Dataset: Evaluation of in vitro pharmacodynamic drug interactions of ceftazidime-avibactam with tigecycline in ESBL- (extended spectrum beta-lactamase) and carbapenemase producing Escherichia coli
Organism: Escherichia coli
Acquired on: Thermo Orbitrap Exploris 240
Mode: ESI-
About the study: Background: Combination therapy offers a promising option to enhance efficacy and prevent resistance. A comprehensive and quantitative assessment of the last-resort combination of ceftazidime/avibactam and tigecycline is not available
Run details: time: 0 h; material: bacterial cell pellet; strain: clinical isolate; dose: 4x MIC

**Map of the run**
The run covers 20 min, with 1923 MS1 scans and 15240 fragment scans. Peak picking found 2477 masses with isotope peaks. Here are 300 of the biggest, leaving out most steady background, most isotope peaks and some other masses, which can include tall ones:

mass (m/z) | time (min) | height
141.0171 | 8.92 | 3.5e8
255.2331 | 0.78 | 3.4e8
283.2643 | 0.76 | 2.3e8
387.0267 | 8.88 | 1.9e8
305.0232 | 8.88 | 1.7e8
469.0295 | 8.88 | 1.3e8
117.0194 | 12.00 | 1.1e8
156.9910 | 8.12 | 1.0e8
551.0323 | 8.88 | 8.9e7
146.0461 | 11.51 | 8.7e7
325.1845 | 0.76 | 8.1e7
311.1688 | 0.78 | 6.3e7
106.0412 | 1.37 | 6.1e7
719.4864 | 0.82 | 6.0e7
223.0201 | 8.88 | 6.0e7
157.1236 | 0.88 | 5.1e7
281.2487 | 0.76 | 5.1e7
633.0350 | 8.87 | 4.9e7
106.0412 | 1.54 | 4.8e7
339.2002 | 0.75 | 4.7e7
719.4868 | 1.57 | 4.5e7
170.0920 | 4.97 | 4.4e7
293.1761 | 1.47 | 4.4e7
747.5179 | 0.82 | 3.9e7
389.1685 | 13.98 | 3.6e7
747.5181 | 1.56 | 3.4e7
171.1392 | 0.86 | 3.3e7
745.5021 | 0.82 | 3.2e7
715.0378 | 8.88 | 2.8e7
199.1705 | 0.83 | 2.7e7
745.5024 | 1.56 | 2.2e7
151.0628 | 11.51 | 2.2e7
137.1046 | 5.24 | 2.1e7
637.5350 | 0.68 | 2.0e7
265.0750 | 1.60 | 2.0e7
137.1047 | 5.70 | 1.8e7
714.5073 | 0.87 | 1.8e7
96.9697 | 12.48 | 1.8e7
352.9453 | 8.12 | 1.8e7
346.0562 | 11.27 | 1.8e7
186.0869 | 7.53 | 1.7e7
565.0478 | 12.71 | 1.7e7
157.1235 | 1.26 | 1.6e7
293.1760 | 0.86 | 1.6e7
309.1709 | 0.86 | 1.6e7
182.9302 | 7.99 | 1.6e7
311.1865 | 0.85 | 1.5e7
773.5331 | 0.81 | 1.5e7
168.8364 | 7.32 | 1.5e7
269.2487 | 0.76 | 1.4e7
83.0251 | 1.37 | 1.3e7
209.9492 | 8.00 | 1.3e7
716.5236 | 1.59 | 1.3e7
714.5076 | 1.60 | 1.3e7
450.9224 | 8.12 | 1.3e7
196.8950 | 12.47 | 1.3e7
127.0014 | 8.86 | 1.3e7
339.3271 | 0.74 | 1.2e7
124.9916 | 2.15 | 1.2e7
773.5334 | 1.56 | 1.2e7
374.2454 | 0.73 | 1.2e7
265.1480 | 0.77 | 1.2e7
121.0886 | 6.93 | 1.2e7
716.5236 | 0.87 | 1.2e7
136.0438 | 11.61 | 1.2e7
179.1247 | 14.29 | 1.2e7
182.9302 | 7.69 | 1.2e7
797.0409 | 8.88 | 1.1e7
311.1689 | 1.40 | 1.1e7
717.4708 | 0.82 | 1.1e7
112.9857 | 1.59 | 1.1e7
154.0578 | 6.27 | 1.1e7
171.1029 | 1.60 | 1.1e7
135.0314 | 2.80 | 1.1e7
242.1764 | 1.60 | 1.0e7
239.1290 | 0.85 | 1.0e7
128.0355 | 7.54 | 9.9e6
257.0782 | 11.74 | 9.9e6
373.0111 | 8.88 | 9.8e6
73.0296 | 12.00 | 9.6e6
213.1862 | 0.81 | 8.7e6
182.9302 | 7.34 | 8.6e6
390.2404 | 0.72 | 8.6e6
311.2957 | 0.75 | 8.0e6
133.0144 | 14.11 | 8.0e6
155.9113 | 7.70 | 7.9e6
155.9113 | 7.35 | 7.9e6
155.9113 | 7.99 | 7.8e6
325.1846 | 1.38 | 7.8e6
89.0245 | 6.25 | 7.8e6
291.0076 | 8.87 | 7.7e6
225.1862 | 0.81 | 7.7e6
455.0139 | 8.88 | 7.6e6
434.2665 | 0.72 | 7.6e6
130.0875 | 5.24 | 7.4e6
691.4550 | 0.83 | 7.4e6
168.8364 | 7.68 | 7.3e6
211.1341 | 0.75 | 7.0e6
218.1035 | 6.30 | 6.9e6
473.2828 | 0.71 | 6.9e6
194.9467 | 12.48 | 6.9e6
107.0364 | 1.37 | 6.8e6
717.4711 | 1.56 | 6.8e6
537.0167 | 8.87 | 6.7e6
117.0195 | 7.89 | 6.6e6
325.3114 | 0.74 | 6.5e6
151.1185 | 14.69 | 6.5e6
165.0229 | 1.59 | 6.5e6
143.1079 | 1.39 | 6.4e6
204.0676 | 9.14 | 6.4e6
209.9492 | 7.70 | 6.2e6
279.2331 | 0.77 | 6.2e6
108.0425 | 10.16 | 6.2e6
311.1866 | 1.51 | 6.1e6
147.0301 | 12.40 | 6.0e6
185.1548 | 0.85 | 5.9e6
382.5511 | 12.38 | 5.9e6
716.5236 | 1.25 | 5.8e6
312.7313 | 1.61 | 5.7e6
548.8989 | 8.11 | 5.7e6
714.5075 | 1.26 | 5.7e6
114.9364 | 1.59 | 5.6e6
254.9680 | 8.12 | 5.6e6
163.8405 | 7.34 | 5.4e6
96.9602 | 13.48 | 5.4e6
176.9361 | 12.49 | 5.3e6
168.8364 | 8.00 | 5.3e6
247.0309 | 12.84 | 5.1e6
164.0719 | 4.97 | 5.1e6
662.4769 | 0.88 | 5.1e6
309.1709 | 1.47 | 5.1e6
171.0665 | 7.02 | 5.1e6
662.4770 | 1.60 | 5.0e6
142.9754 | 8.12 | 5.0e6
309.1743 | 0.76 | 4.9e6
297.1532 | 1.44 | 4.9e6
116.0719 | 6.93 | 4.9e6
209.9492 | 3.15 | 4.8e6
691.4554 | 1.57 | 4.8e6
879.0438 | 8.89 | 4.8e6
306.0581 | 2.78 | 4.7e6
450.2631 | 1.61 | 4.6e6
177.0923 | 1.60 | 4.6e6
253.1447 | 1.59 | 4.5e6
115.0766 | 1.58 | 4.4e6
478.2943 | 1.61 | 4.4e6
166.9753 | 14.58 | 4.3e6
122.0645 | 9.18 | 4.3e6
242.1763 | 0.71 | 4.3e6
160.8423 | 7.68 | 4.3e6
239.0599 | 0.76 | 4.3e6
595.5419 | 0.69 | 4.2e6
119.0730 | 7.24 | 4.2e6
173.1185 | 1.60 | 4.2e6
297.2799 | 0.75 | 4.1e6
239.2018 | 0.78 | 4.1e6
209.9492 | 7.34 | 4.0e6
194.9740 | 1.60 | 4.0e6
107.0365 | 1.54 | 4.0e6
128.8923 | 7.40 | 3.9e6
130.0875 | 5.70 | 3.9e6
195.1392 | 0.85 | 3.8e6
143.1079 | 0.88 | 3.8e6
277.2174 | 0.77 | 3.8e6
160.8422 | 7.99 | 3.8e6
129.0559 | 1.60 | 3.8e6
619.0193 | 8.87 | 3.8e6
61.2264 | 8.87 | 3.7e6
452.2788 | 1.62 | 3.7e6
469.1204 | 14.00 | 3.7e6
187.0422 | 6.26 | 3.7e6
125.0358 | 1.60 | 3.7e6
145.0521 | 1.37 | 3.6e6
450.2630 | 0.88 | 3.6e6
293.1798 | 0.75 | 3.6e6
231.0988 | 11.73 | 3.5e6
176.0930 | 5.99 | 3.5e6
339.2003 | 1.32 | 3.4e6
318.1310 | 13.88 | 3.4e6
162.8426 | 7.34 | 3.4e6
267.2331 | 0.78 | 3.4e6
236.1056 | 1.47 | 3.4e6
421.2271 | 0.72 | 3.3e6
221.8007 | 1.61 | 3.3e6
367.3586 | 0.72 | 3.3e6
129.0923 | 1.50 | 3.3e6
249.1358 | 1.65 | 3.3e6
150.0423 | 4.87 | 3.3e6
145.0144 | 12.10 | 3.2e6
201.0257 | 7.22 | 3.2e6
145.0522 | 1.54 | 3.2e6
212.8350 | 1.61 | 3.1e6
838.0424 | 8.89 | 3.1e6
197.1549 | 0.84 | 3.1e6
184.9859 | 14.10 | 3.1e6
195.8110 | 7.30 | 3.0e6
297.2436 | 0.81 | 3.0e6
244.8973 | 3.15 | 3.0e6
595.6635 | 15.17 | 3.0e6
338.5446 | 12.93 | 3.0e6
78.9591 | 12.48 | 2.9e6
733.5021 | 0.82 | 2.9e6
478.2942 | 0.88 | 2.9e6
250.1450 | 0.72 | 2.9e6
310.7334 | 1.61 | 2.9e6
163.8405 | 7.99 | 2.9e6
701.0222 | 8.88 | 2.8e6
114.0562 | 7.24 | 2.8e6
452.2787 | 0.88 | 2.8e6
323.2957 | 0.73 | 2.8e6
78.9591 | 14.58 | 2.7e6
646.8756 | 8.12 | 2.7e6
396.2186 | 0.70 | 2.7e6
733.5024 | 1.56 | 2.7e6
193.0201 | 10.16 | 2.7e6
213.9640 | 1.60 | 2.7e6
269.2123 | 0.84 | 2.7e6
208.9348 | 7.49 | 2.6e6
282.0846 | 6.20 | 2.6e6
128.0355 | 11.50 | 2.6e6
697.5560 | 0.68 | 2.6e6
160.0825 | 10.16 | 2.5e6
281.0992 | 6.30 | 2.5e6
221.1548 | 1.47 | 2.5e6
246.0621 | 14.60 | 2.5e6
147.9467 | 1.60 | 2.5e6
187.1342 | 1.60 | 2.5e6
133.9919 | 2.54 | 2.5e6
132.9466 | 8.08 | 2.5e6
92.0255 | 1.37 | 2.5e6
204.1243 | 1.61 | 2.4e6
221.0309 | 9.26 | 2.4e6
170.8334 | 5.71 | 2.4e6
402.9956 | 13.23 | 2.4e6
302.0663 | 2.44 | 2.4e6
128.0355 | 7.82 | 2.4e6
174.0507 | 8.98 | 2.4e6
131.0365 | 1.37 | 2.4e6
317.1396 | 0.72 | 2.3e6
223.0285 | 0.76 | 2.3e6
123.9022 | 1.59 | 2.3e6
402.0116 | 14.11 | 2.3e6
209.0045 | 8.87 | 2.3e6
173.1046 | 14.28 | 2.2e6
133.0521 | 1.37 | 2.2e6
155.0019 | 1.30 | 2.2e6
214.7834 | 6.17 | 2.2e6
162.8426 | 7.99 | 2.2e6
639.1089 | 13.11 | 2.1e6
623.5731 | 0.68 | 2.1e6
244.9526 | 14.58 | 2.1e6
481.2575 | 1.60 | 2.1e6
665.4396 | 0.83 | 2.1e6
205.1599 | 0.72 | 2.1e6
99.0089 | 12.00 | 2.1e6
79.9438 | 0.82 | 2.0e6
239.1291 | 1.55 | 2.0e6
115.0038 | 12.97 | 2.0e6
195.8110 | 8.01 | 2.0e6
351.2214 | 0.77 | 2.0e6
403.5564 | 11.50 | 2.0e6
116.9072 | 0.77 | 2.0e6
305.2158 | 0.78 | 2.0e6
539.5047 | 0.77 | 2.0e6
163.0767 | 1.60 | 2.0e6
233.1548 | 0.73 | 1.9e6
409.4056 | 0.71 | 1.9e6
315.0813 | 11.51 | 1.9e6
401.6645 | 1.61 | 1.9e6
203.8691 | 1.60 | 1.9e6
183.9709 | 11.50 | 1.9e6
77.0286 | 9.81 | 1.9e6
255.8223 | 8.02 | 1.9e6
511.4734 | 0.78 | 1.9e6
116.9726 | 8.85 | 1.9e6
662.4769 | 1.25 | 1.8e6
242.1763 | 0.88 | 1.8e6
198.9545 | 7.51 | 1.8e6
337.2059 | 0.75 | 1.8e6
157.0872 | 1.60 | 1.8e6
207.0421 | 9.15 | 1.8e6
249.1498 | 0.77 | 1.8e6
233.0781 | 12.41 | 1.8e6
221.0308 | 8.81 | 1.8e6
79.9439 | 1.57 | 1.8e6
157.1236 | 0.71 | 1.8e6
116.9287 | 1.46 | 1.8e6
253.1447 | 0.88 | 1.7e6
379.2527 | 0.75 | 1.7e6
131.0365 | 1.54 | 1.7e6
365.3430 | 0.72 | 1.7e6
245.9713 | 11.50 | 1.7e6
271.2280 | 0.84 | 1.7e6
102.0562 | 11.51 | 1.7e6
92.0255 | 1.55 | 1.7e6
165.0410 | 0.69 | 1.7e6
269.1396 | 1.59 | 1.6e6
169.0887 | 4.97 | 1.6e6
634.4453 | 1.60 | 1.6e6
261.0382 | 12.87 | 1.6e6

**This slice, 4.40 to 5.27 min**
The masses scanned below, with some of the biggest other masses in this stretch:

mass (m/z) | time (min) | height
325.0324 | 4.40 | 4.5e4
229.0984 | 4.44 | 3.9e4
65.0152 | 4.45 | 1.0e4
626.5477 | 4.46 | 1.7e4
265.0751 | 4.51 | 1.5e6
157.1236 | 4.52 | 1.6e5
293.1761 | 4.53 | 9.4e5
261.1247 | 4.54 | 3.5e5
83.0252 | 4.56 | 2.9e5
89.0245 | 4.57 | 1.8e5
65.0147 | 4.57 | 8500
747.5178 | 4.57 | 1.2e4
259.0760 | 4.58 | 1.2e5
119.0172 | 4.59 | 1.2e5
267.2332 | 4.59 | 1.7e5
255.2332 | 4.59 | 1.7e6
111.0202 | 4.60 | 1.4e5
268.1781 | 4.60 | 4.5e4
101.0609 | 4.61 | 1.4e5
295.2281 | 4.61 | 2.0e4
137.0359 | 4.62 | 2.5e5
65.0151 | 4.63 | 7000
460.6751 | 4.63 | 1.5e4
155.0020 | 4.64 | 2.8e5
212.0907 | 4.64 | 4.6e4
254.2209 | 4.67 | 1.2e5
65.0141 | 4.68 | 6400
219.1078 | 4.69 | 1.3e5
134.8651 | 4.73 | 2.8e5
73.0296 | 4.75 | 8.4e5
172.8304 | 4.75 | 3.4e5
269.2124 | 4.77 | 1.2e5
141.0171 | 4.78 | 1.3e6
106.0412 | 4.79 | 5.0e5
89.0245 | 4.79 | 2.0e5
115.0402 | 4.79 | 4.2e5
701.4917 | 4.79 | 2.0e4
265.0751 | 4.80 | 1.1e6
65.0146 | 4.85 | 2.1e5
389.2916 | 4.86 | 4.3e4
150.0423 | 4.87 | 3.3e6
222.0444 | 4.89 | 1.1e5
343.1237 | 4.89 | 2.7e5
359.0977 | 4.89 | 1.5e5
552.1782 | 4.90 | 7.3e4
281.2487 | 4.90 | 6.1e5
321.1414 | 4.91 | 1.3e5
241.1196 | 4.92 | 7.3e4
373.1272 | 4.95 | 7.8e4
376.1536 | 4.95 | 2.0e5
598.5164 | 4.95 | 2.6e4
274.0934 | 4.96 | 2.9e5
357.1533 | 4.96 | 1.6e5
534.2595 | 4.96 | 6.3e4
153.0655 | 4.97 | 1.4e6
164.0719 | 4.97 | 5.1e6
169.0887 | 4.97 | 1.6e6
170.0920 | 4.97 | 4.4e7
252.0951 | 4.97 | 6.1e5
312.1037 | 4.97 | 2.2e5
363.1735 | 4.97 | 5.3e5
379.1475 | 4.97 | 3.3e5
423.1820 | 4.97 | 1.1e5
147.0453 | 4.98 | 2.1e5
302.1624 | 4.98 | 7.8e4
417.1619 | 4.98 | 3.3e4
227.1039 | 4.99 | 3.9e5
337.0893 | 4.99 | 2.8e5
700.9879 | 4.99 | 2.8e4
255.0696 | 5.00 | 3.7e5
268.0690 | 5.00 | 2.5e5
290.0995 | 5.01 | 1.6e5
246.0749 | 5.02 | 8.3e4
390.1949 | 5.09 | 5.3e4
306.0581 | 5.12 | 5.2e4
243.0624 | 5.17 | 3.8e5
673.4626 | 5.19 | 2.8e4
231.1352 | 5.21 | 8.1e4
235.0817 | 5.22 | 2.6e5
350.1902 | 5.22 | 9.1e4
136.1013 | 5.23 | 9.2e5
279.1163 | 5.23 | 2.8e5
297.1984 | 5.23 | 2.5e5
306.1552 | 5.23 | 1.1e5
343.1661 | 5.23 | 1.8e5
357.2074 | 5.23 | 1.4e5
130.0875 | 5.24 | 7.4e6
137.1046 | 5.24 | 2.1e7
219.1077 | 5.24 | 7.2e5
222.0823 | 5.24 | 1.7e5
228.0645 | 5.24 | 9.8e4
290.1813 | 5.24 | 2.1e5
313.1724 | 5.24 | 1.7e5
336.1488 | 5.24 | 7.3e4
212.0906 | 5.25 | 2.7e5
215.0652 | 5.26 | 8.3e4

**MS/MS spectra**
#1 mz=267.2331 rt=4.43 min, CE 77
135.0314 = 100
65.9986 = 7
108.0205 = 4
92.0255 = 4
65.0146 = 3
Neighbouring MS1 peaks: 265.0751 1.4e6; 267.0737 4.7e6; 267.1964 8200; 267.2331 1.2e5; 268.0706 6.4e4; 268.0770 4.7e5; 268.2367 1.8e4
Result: Best ion formula, uncertain: C17H31O2-. Much of the strong signal is not assigned to this ion. The spectrum may be mixed.

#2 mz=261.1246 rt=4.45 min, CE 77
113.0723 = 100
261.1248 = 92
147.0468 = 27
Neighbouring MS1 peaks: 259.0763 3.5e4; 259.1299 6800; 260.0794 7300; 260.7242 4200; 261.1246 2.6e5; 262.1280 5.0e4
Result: Ion formula C14H17N2O3-; adduct and structure open. Class: Carboxylic acids and derivatives.
Peaks:
m/z 261.1248 C14H17N2O3- precursor
m/z 113.0723 C5H9N2O-

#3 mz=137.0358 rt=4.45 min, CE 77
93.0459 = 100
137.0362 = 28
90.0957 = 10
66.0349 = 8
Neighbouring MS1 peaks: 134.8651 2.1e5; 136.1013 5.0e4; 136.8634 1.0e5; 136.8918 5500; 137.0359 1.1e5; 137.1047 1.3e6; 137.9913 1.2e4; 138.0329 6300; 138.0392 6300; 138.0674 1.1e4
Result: Ion formula C6H5N2O2-; adduct and structure open.
Peaks:
m/z 137.0362 C6H5N2O2- precursor
m/z 93.0459 C5H5N2- loss of CO2
m/z 66.0349 C4H4N- loss of C2HNO2

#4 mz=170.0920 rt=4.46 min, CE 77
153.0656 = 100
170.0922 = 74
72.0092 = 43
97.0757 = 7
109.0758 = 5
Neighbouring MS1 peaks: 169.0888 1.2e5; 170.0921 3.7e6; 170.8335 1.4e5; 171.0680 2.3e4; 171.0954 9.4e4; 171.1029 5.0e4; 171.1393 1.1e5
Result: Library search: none. No formula scored well. Neutral losses: NH3 to 153.0656.

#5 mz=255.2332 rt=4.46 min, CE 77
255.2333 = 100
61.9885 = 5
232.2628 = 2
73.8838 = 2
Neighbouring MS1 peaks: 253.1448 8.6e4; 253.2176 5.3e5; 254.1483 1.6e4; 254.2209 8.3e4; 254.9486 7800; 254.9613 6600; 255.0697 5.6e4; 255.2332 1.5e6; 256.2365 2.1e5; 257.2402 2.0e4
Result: Ion formula C16H31O2-; adduct and structure open.

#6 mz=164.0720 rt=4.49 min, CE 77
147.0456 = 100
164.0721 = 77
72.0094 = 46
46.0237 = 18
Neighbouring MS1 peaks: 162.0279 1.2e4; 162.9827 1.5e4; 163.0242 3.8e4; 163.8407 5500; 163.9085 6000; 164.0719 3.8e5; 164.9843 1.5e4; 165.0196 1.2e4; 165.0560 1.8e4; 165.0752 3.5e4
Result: Ion C9H10NO2-, likely [M-H]- of C9H11NO2; structure open.
Peaks:
m/z 164.0721 C9H10NO2- precursor
m/z 147.0456 C9H7O2- loss of NH3
m/z 72.0094 C2H2NO2- loss of C7H8
Ranked candidates for C9H11NO2 [M-H]-:
Phenylalanine, NC(Cc1ccccc1)C(=O)O (0.36)
other (0.64)

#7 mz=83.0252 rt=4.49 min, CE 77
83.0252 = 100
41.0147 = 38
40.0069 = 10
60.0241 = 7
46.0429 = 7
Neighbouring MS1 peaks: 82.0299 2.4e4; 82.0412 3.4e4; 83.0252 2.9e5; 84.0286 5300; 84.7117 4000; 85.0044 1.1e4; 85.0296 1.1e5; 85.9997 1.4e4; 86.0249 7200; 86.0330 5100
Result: Ion formula C3H3N2O-; adduct and structure open.
Ranked candidates for C3H4N2O [M-H]-:
1,3-Dihydroimidazol-2-one, O=c1[nH]cc[nH]1 (0.28)
4H-1,3-oxazol-5-imine, N=C1CN=CO1 (0.04)
Cyanoacetamide, N#CCC(N)=O (0.04)
other (0.64)

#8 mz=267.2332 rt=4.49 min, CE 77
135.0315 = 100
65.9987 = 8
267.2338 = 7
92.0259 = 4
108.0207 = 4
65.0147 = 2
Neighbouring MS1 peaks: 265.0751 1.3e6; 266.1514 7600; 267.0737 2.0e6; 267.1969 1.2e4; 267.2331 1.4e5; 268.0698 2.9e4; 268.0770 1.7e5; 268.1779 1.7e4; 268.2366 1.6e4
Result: Best ion formula, uncertain: C17H31O2-. Much of the strong signal is not assigned to this ion. The spectrum may be mixed.

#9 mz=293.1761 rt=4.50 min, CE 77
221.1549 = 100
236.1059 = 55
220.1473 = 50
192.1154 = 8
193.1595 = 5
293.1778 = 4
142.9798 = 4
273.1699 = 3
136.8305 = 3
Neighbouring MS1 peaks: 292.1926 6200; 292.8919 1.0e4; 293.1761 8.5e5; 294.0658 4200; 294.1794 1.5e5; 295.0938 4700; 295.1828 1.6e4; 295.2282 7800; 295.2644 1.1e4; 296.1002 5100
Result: Precursor ion composition C17H25O4-; no structure assigned.
Peaks:
m/z 293.1778 C17H25O4- precursor
m/z 236.1059 C13H16O4-•
m/z 221.1549 C14H21O2- loss of C3H4O2
m/z 220.1473 C14H20O2-•
m/z 193.1595 C13H21O-

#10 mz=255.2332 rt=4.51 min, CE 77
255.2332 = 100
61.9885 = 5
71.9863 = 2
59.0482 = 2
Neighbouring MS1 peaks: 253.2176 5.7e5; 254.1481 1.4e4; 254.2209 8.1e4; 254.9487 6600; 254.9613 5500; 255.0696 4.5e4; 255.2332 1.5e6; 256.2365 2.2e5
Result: Ion formula C16H31O2-; adduct and structure open.

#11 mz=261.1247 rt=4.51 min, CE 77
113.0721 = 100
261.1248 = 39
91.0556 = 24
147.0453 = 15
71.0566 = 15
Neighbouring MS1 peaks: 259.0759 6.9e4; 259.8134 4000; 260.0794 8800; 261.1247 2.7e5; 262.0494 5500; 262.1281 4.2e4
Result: Likely Prolylyphenylalanine, O=C(O)C(Cc1ccccc1)NC(=O)C1CCCN1 or a close isomer (C14H18N2O3, [M-H]-). Class: Carboxylic acids and derivatives.
Peaks:
m/z 261.1248 C14H17N2O3- precursor
m/z 147.0453 C9H7O2-
m/z 113.0721 C5H9N2O-
m/z 91.0556 C7H7-

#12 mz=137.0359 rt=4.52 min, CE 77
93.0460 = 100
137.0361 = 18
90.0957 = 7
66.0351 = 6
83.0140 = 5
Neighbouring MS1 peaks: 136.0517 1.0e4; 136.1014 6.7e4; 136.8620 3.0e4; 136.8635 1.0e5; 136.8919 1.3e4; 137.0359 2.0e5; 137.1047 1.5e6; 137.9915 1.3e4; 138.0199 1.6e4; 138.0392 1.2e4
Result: Ion formula C6H5N2O2-; adduct and structure open.
Peaks:
m/z 137.0361 C6H5N2O2- precursor
m/z 93.0460 C5H5N2- loss of CO2
m/z 83.0140 C4H3O2- loss of C2H2N2
m/z 66.0351 C4H4N- loss of C2HNO2

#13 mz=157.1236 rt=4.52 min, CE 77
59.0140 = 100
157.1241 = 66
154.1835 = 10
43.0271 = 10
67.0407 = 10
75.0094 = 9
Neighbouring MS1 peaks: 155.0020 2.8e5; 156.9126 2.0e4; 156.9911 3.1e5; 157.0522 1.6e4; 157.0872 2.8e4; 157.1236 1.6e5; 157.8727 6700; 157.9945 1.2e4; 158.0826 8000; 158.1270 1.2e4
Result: Ion C9H17O2-, likely [M-H]- of C9H18O2; structure open. The spectrum may be mixed.
Peaks:
m/z 157.1241 C9H17O2- precursor
m/z 59.0140 C2H3O2- loss of C7H14
Ranked candidates for C9H18O2 [M-H]-:
Heptyl acetate, CCCCCCCOC(C)=O (0.28)
other (0.72)

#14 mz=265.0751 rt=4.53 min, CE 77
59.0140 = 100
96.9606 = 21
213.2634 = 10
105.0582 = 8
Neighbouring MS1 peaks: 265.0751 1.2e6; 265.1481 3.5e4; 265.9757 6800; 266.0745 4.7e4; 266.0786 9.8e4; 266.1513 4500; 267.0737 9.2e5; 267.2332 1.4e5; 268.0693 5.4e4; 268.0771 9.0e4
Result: Ion C10H17O6S-, likely [M-H]- of C10H18O6S; structure open.
Peaks:
m/z 96.9606 HO4S-
m/z 59.0140 C2H3O2-

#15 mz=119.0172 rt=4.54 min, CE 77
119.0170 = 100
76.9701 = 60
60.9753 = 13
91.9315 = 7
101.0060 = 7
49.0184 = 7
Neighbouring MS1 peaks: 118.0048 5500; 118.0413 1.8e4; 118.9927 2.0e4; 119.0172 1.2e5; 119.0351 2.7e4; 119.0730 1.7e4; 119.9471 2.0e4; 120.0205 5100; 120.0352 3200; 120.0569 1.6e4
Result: Best ion formula, uncertain: C4H7O2S-.
Peaks:
m/z 119.0170 C4H7O2S- precursor
m/z 101.0060 C4H5OS- loss of H2O
m/z 76.9701 CHO2S- loss of C3H6
m/z 60.9753 CHOS- loss of C3H6O

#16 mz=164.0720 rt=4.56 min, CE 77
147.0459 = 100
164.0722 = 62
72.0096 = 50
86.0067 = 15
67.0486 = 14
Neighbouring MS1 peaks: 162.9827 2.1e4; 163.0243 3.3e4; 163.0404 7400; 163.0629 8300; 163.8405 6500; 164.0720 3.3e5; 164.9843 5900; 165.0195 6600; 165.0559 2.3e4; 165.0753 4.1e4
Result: [M-H]- of C9H11NO2; a weak lead is Phenylalanine, NC(Cc1ccccc1)C(=O)O or something close to it.
Peaks:
m/z 164.0722 C9H10NO2- precursor
m/z 147.0459 C9H7O2- loss of NH3
m/z 72.0096 C2H2NO2- loss of C7H8
Ranked candidates for C9H11NO2 [M-H]-:
Phenylalanine, NC(Cc1ccccc1)C(=O)O (0.48)
other (0.52)

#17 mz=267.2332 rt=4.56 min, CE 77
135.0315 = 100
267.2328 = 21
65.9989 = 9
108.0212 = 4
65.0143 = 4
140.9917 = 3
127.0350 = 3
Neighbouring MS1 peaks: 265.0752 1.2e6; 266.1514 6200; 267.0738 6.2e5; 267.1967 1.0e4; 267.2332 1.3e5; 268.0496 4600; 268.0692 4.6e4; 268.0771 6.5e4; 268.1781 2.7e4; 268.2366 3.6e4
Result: Best ion formula, uncertain: C17H31O2-. Much of the strong signal is not assigned to this ion. The spectrum may be mixed.

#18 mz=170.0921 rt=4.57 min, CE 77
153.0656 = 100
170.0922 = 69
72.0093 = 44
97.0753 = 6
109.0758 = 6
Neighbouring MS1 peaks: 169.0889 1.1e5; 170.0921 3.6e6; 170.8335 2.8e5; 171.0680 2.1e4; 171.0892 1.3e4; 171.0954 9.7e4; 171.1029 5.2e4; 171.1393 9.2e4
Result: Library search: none. No formula scored well. Neutral losses: NH3 to 153.0656.

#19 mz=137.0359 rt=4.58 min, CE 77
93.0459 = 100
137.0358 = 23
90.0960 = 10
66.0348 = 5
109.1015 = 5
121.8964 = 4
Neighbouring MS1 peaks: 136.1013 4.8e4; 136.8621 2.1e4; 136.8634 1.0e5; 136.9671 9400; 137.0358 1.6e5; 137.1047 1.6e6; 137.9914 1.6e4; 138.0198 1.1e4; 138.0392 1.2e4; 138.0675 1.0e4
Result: Ion formula C6H5N2O2-; adduct and structure open.
Peaks:
m/z 137.0358 C6H5N2O2- precursor
m/z 93.0459 C5H5N2- loss of CO2
m/z 66.0348 C4H4N- loss of C2HNO2

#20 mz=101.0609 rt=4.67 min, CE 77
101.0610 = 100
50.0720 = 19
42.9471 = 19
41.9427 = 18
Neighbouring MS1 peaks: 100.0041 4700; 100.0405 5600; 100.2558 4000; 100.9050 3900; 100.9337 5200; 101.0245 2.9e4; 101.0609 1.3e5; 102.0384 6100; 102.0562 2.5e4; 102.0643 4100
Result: Best ion formula, uncertain: C5H9O2-.

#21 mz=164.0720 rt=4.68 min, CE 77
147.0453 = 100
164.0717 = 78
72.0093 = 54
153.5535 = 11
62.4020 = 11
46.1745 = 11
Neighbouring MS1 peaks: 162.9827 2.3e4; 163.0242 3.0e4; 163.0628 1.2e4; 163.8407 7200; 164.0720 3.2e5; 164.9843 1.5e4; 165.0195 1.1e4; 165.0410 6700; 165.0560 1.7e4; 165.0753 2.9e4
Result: C9H11NO2, seen as [M-H]-; assigned to Phenylalanine, NC(Cc1ccccc1)C(=O)O. Class: Carboxylic acids and derivatives.
Peaks:
m/z 164.0717 C9H10NO2- precursor
m/z 147.0453 C9H7O2- loss of NH3
m/z 72.0093 C2H2NO2- loss of C7H8
Ranked candidates for C9H11NO2 [M-H]-:
Phenylalanine, NC(Cc1ccccc1)C(=O)O (0.97)
other (0.03)

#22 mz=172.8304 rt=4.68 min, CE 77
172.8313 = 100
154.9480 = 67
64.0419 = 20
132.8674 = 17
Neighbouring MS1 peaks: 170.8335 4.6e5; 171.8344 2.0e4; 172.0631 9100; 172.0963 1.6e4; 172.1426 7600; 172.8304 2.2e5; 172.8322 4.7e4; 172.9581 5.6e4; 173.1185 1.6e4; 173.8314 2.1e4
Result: Reads as inorganic or metal-containing ion. This scan alone may not settle the call.

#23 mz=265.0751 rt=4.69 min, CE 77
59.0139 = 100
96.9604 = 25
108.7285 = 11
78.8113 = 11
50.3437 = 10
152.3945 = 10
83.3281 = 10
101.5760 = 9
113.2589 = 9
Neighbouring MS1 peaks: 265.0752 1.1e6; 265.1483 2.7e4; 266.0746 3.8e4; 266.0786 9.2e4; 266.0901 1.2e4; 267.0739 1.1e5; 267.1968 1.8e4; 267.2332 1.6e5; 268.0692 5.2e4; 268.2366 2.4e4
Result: Ion C10H17O6S-, likely [M-H]- of C10H18O6S; structure open. This scan alone may not settle the call.
Peaks:
m/z 96.9604 HO4S-
m/z 59.0139 C2H3O2-

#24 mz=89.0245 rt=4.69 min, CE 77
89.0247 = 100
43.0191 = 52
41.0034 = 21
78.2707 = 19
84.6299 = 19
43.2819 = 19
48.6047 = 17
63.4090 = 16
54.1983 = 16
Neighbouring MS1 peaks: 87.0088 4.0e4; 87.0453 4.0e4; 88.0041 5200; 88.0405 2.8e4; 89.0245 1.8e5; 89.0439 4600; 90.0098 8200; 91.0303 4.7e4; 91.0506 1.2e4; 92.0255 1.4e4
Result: Ion formula C3H5O3-; adduct and structure open.

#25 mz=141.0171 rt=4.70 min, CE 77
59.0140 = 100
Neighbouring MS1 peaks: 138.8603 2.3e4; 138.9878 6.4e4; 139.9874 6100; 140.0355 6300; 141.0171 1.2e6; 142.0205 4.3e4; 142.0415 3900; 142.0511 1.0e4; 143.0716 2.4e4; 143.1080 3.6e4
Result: Best ion formula, uncertain: C4H6NaO4-. This ion alone may not settle the call.
Peaks:
m/z 59.0140 C2H3O2- loss of C2H3NaO2

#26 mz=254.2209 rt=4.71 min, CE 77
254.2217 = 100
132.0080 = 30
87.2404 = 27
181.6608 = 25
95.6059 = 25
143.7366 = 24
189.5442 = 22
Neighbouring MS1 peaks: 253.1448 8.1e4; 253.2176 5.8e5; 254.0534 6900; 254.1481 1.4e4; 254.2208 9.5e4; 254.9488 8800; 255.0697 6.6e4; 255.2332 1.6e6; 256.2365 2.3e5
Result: Ion formula C16H29O2-; adduct and structure open. What was isolated is the M+1 isotope of that ion.

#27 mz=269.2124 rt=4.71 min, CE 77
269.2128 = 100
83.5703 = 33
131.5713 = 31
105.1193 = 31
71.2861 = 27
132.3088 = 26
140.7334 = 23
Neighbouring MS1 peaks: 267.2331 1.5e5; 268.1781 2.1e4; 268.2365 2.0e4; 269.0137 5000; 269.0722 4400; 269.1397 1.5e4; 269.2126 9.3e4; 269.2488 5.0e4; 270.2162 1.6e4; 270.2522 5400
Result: Best ion formula, uncertain: C16H29O3-. This scan alone may not settle the call.

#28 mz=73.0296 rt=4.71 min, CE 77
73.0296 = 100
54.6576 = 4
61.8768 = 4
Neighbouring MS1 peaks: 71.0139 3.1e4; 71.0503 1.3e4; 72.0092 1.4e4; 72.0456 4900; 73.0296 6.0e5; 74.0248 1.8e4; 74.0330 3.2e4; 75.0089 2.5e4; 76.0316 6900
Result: Ion formula C3H5O2-; adduct and structure open. This scan alone may not settle the call.

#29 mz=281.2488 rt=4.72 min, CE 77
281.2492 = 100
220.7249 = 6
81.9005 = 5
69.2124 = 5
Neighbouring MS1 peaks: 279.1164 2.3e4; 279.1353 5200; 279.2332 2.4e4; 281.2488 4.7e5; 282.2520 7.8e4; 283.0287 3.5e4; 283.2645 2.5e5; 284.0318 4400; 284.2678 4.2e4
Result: Best ion formula, uncertain: C18H33O2-. This scan alone may not settle the call.

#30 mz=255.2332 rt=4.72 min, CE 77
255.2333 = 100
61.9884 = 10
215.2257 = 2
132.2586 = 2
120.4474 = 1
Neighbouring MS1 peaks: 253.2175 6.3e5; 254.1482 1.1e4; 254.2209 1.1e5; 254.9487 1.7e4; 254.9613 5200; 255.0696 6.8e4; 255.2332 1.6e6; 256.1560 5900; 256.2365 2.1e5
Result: Ion formula C16H31O2-; adduct and structure open. This scan alone may not settle the call.

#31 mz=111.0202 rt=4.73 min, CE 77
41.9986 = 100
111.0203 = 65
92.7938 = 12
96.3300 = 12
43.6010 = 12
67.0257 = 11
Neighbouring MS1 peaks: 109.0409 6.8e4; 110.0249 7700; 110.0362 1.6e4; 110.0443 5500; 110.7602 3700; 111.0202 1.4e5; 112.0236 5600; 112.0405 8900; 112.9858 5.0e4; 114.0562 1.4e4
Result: Ion formula C4H3N2O2-; adduct and structure open.
Peaks:
m/z 111.0203 C4H3N2O2- precursor
m/z 41.9986 CNO- loss of C3H3NO

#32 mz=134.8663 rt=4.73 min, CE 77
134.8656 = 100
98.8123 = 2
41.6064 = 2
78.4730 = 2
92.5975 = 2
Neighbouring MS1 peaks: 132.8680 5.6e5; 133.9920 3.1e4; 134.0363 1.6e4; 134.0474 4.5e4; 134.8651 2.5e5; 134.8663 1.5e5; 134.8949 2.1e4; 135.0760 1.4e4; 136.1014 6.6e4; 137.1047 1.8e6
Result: Reads as inorganic or metal-containing ion. This scan alone may not settle the call.

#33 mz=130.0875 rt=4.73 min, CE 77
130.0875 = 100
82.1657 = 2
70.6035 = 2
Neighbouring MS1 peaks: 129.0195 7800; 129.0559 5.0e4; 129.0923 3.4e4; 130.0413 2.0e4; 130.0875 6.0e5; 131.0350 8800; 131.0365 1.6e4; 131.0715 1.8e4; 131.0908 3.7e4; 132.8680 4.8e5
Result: Ion formula C6H12NO2-; adduct and structure open. This scan alone may not settle the call.

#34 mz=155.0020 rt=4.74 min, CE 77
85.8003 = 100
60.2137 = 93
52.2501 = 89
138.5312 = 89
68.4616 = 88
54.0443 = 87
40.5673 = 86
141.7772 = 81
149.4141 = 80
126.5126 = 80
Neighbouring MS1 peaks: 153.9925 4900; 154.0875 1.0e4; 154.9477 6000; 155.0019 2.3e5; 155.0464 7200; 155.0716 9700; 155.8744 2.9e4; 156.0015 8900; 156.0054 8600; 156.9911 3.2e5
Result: Best ion formula, uncertain: C3H7O5S-. This scan alone may not settle the call. Much of the strong signal is not assigned to this ion.

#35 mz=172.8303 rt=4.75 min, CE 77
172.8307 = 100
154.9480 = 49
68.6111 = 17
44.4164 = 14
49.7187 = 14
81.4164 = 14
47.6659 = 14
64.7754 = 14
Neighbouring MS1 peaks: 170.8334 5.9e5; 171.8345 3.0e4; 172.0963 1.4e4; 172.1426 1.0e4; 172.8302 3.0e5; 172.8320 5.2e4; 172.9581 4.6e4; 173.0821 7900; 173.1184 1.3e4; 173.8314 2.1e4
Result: Reads as inorganic or metal-containing ion. This scan alone may not settle the call.

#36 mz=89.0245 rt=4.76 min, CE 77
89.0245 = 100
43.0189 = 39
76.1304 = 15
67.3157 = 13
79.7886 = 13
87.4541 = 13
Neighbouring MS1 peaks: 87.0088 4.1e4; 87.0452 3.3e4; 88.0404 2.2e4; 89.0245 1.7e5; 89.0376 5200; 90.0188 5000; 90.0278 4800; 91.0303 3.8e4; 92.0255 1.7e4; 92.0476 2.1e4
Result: Ion formula C3H5O3-; adduct and structure open. This scan alone may not settle the call.

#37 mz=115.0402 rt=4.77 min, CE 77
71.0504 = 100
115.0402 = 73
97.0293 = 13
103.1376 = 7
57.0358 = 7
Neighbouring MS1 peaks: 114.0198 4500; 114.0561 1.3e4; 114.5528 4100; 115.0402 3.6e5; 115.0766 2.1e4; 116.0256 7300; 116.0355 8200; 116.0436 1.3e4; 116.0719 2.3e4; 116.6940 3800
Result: Ion C5H7O3-, likely [M-H]- of C5H8O3; structure open.
Peaks:
m/z 115.0402 C5H7O3- precursor
m/z 97.0293 C5H5O2- loss of H2O
m/z 71.0504 C4H7O- loss of CO2
Ranked candidates for C5H8O3 [M-H]-:
Levulinic acid, CC(=O)CCC(=O)O (0.39)
5-oxopentanoate, O=CCCCC(=O)O (0.12)
other (0.49)

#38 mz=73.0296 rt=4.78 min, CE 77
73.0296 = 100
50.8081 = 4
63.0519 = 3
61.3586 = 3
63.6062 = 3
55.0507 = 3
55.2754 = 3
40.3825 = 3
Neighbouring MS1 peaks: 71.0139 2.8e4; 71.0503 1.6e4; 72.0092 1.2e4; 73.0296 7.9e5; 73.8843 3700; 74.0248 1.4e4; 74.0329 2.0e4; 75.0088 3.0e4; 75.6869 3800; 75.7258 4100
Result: Ion formula C3H5O2-; adduct and structure open. This scan alone may not settle the call.

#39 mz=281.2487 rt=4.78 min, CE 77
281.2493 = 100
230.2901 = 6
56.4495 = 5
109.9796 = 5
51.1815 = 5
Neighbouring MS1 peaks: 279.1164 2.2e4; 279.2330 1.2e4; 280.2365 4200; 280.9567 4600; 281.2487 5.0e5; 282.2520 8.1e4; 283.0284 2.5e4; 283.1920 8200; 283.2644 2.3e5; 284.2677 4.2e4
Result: Ion formula C18H33O2-; adduct and structure open. This scan alone may not settle the call.

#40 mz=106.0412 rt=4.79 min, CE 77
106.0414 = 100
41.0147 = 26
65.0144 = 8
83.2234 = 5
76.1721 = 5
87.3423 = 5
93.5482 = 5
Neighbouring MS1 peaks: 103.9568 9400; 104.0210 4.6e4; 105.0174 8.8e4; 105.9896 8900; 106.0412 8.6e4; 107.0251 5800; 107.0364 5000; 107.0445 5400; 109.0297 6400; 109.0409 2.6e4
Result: Ion C5H4N3-, likely [M-H]- of C5H5N3; structure open.
Peaks:
m/z 106.0414 C5H4N3- precursor
m/z 65.0144 C3HN2- loss of C2H3N
Ranked candidates for C5H5N3 [M-H]-:
5-ethynyl-1H-imidazol-2-amine, C#Cc1cnc(N)[nH]1 (0.11)
CC(CC#N)=NC#N (in silico) (0.04)
other (0.85)

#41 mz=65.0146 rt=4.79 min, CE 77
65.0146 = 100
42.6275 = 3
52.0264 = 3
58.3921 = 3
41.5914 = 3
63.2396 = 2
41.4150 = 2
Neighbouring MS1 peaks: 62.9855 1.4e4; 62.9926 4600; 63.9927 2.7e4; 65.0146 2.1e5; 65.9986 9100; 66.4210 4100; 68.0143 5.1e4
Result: Best ion formula, uncertain: C3HN2-. This scan alone may not settle the call.

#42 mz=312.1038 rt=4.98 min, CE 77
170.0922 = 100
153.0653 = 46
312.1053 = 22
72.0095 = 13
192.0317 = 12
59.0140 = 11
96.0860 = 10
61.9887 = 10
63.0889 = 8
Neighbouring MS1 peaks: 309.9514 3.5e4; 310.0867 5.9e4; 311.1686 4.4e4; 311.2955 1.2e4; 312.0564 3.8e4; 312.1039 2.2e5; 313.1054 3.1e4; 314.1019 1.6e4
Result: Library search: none. No formula scored well.

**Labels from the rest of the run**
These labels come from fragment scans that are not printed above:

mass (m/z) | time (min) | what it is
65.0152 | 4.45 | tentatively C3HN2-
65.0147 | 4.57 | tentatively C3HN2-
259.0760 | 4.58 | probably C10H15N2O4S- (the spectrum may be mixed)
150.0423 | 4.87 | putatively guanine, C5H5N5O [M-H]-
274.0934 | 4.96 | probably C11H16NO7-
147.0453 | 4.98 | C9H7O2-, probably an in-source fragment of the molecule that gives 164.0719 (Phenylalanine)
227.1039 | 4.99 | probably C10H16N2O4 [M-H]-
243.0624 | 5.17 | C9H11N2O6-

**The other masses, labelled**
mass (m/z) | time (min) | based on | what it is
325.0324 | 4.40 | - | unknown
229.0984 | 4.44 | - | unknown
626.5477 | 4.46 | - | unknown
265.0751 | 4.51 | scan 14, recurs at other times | probably C10H18O6S [M-H]- (perhaps background, or a peak's tail)
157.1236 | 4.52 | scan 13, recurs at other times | probably C9H18O2 [M-H]- (the spectrum may be mixed) (perhaps background, or a peak's tail)
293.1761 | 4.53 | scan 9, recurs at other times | C17H25O4- (perhaps background, or a peak's tail)
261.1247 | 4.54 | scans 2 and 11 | likely Prolylyphenylalanine or an isomer, C14H18N2O3 [M-H]-
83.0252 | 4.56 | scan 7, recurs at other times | C3H3N2O- (perhaps background, or a peak's tail)
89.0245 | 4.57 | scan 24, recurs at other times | probably C3H5O3- (perhaps background, or a peak's tail)
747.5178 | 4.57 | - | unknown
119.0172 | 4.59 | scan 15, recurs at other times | tentatively C4H7O2S- (perhaps background, or a peak's tail)
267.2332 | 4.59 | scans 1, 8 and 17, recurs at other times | tentatively C17H31O2- (the spectrum may be mixed) (perhaps background, or a peak's tail)
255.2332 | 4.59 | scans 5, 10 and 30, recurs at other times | probably C16H31O2- (perhaps background, or a peak's tail)
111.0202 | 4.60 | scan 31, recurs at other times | C4H3N2O2- (perhaps background, or a peak's tail)
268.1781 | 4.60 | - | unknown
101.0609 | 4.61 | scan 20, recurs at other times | tentatively C5H9O2- (perhaps background, or a peak's tail)
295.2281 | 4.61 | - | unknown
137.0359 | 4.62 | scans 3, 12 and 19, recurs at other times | C6H5N2O2- (perhaps background, or a peak's tail)
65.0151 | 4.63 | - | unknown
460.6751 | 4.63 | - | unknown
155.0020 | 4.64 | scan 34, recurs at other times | tentatively C3H7O5S- (the spectrum may be mixed) (perhaps background, or a peak's tail)
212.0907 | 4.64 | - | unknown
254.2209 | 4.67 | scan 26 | perhaps an isotope peak of C16H29O2-
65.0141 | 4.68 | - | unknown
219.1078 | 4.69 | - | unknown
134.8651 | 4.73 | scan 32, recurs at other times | probably an inorganic or metal-containing ion (perhaps background, or a peak's tail)
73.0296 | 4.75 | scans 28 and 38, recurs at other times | probably C3H5O2- (perhaps background, or a peak's tail)
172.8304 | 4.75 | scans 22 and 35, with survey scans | probably an isotope peak of 170.8335
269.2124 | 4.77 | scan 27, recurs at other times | tentatively C16H29O3- (perhaps background, or a peak's tail)
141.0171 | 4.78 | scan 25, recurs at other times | tentatively C4H6NaO4- (perhaps background, or a peak's tail)
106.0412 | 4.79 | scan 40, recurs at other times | probably C5H5N3 [M-H]- (perhaps background, or a peak's tail)
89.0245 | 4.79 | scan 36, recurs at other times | probably C3H5O3- (perhaps background, or a peak's tail)
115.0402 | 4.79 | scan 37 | probably C5H8O3 [M-H]-
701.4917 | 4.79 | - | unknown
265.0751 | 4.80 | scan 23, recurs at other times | probably C10H18O6S [M-H]- (perhaps background, or a peak's tail)
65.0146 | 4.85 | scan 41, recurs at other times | tentatively C3HN2- (perhaps background, or a peak's tail)
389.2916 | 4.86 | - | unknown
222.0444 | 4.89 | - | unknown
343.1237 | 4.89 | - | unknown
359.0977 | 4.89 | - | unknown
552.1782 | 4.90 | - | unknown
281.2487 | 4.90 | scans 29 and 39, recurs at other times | tentatively C18H33O2- (perhaps background, or a peak's tail)
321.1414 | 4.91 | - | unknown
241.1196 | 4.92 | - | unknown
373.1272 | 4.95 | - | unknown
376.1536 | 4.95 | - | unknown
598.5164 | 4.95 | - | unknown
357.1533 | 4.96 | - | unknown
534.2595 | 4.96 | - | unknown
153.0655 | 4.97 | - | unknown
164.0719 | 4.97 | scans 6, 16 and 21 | Phenylalanine, C9H11NO2 [M-H]-
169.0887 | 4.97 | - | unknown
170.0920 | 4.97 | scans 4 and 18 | unknown
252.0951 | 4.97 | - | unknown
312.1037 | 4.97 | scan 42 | unknown
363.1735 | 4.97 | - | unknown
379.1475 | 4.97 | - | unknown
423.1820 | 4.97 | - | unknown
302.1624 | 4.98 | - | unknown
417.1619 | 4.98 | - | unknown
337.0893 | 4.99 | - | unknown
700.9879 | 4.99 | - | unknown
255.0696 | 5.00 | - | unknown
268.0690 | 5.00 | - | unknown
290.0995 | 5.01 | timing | probably [M+NO3]- of the molecule that gives 227.1039 (C10H16N2O4)
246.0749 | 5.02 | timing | probably [M-H+CH3COONa]- of the molecule that gives 164.0719 (Phenylalanine)
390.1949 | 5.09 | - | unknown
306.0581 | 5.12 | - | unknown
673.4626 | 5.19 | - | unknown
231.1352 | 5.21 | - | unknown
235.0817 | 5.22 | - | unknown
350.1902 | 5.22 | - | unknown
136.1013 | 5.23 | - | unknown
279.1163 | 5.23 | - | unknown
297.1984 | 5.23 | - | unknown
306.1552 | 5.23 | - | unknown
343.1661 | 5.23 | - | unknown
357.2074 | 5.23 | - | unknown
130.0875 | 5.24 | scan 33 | probably C6H12NO2-
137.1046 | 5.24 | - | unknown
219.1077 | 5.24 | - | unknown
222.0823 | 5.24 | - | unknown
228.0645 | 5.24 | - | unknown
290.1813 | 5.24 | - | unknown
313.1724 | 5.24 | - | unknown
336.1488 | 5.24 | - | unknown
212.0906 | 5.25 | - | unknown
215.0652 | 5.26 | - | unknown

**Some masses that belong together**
- At 4.97 min, 3 masses probably come from one molecule, Phenylalanine (C9H11NO2): 164.0719 [M-H]-, 246.0749 [M-H+CH3COONa]- and 147.0453 fragment.
- At 4.99 min, 2 masses probably come from one molecule, C10H16N2O4: 227.1039 [M-H]- and 290.0995 [M+NO3]-.